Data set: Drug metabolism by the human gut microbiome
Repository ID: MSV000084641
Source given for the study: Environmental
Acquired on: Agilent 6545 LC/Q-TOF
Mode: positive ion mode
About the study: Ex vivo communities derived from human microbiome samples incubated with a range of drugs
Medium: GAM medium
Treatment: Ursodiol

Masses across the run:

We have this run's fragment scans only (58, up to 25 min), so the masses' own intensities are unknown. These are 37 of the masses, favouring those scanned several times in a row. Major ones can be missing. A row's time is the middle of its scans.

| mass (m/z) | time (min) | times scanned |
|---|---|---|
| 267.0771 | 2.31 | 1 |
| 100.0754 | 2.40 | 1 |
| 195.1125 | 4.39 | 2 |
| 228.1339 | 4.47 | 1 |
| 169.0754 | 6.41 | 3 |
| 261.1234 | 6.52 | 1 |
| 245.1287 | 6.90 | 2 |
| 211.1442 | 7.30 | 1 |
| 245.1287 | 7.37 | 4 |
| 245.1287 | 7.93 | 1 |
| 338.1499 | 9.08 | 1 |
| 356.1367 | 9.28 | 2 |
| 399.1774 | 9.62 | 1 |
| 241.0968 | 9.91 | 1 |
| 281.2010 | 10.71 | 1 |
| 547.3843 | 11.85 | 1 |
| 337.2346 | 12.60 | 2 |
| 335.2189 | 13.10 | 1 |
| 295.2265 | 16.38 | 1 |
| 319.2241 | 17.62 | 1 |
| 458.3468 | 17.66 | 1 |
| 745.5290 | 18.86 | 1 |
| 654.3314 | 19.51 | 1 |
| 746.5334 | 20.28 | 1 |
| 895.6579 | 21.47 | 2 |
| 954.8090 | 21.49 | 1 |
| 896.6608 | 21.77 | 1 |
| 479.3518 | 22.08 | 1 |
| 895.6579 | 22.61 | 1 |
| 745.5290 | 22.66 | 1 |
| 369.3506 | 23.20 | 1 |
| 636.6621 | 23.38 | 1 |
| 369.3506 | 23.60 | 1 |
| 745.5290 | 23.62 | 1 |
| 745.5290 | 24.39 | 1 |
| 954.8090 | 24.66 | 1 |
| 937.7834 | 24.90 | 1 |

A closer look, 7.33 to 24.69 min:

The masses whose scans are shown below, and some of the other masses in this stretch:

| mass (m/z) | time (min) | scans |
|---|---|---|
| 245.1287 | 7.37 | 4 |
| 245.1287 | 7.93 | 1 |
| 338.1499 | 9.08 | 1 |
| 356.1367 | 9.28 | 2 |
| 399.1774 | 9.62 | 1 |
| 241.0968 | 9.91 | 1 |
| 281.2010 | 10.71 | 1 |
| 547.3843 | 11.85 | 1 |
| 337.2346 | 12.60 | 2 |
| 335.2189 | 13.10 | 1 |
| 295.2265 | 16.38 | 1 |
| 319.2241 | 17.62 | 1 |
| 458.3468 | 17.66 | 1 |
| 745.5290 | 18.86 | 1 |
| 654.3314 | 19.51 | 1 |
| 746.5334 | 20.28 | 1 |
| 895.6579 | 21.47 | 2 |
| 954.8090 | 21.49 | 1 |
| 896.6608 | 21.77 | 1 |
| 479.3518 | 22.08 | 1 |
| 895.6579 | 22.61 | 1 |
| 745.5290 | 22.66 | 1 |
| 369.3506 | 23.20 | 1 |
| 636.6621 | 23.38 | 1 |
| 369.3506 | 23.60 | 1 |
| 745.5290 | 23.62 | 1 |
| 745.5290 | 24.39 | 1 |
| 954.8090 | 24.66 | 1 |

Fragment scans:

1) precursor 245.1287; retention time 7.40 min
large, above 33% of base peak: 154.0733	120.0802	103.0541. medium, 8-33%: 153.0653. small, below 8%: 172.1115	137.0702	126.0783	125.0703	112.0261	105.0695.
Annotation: Ion formula C14H17N2O2+; adduct and structure open. Estimated probability 1.00.
Peaks:
103.0541 C8H7+ loss of C6H10N2O2
105.0695 C8H9+ loss of C6H8N2O2
120.0802 C8H10N+ loss of C6H7NO2
125.0703 C6H9N2O+ loss of C8H8O
137.0702 C7H9N2O+ loss of C7H8O
153.0653 C7H9N2O2+ loss of C7H8
172.1115 C12H14N+ loss of C2H3NO2

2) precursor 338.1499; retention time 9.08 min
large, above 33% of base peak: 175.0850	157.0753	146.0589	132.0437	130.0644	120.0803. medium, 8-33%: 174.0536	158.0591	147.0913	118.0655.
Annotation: C19H20N3O3+; most likely C19H19N3O3 as [M+H]+. No structure assigned. Estimated probability 0.94.
Peaks:
118.0655 C8H8N+
120.0803 C8H10N+
130.0644 C9H8N+
132.0437 C8H6NO+
146.0589 C9H8NO+ loss of C10H12N2O2
147.0913 C9H11N2+ loss of C10H9NO3
157.0753 C10H9N2+ loss of C9H11NO3
158.0591 C10H8NO+ loss of C9H12N2O2
174.0536 C10H8NO2+ loss of C9H12N2O
175.0850 C10H11N2O+ loss of C9H9NO2

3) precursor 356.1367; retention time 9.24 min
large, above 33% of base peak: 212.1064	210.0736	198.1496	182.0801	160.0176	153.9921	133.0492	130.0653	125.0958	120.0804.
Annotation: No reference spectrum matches. Formula: undetermined. Fragments with one fitting formula: 130.0653 C9H8N+, 120.0804 C8H10N+. Often a marker: 130.0653 (indole methylene), 120.0804 (phenylalanine immonium); isomers are possible.

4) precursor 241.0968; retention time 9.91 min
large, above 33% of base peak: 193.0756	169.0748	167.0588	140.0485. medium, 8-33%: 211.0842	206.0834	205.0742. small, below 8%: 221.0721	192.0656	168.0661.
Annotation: Ion formula C14H13N2O2+; adduct and structure open. Estimated probability 1.00.
Peaks:
140.0485 C10H6N+ loss of C4H7NO2
167.0588 C11H7N2+ loss of C3H6O2
169.0748 C11H9N2+ loss of C3H4O2
193.0756 C13H9N2+ loss of CH4O2
205.0742 C14H9N2+ loss of 2 H2O
211.0842 C13H11N2O+ loss of CH2O

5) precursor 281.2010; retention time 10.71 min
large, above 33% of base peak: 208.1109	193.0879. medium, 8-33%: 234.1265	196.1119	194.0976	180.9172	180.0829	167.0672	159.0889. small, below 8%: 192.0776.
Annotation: C19H25N2+; most likely C19H24N2 as [M+H]+. No structure assigned. Estimated probability 0.95.
Peaks:
196.1119 C14H14N+ loss of C5H11N
208.1109 C15H14N+ loss of C4H11N
Chance of each structure for C19H24N2 [M+H]+:
imipramine, CN(C)CCCN1c2ccccc2CCc2ccccc21: 26%
CNCC(C)CN1c2ccccc2CCc2ccccc21: 5%
something else: 69%

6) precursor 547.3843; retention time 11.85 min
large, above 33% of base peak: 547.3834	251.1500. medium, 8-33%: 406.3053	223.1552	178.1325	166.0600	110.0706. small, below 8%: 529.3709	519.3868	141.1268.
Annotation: Ion formula probably C30H51N4O5+. Estimated probability 0.88.
Peaks:
110.0706 C5H8N3+
141.1268 C9H17O+
166.0600 C7H8N3O2+
178.1325 C10H16N3+
223.1552 C11H19N4O+
251.1500 C12H19N4O2+
547.3834 precursor

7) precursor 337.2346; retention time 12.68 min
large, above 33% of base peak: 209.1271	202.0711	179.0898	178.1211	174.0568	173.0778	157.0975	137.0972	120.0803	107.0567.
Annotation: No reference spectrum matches. Formula: undetermined. Fragments with one fitting formula: 120.0803 C8H10N+. Often a marker: 120.0803 (phenylalanine immonium); isomers are possible.

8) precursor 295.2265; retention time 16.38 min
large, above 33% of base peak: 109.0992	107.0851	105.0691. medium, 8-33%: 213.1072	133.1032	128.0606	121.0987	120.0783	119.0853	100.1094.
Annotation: Ion formula probably C18H31O3+.

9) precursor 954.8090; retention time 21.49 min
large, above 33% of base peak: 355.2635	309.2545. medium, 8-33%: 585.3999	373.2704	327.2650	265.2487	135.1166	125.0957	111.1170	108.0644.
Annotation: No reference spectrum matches. Formula: undetermined. Fragments with one fitting formula: 135.1166 C10H15+, 111.1170 C8H15+, 108.0644 C3H10NO3+.

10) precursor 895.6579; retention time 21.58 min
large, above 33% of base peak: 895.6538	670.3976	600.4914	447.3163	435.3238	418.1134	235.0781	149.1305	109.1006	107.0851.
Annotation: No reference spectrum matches. Formula: undetermined. Fragments with one fitting formula: 109.1006 C8H13+, 107.0851 C8H11+.

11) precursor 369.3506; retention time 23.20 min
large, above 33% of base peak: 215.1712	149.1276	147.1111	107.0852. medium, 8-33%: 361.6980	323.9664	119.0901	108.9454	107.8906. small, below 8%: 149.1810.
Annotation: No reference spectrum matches. Formula: undetermined. Fragments with one fitting formula: 147.1111 C6H15N2O2+, 107.0852 C8H11+.

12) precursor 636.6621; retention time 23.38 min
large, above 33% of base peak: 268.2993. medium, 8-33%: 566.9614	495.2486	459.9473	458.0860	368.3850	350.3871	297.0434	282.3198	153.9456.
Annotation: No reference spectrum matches. Candidate ion formulas, none certain: C42H86NO2+, score 0.15.

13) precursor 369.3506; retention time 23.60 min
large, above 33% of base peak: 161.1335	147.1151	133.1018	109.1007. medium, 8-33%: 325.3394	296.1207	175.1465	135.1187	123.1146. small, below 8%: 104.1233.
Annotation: Ion formula probably C27H45+. Estimated probability 0.85.
Peaks:
109.1007 C8H13+
133.1018 C10H13+
147.1151 C11H15+
175.1465 C13H19+ loss of C14H26

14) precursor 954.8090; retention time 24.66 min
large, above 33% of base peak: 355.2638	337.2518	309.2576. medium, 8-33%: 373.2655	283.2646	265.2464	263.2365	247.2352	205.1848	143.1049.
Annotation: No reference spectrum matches. Formula: undetermined.

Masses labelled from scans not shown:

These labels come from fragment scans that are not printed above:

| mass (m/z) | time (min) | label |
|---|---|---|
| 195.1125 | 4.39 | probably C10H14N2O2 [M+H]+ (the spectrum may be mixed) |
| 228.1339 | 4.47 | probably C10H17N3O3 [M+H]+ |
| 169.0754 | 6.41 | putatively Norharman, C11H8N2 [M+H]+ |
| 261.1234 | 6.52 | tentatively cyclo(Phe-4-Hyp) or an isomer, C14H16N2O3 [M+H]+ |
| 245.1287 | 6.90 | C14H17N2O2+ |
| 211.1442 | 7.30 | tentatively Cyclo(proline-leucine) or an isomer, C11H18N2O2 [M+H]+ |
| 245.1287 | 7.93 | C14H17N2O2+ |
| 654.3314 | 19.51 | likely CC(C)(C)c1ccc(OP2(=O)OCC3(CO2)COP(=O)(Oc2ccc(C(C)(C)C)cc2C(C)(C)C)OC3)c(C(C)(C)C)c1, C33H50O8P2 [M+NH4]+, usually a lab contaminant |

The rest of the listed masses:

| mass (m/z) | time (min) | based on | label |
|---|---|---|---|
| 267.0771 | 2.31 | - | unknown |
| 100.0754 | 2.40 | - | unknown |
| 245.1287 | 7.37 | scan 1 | C14H17N2O2+ |
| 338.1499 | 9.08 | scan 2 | probably C19H19N3O3 [M+H]+ |
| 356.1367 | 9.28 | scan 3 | unknown |
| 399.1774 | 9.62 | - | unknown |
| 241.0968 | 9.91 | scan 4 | C14H13N2O2+ |
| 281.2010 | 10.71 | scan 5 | probably C19H24N2 [M+H]+ |
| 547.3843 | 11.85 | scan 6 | tentatively C30H51N4O5+ |
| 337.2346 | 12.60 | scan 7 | unknown |
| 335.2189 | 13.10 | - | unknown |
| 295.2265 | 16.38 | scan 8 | tentatively C18H31O3+ |
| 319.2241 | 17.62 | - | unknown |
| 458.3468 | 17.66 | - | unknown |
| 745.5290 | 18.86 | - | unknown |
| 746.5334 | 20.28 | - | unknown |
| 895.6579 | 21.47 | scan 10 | unknown |
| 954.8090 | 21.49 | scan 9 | unknown |
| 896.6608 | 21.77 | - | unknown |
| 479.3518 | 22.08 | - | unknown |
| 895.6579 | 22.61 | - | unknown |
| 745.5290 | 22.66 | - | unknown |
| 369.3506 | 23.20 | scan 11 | unknown |
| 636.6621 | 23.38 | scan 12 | unknown |
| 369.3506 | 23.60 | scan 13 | tentatively C27H45+ |
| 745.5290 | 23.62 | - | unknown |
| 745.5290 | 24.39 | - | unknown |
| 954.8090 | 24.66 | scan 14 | unknown |
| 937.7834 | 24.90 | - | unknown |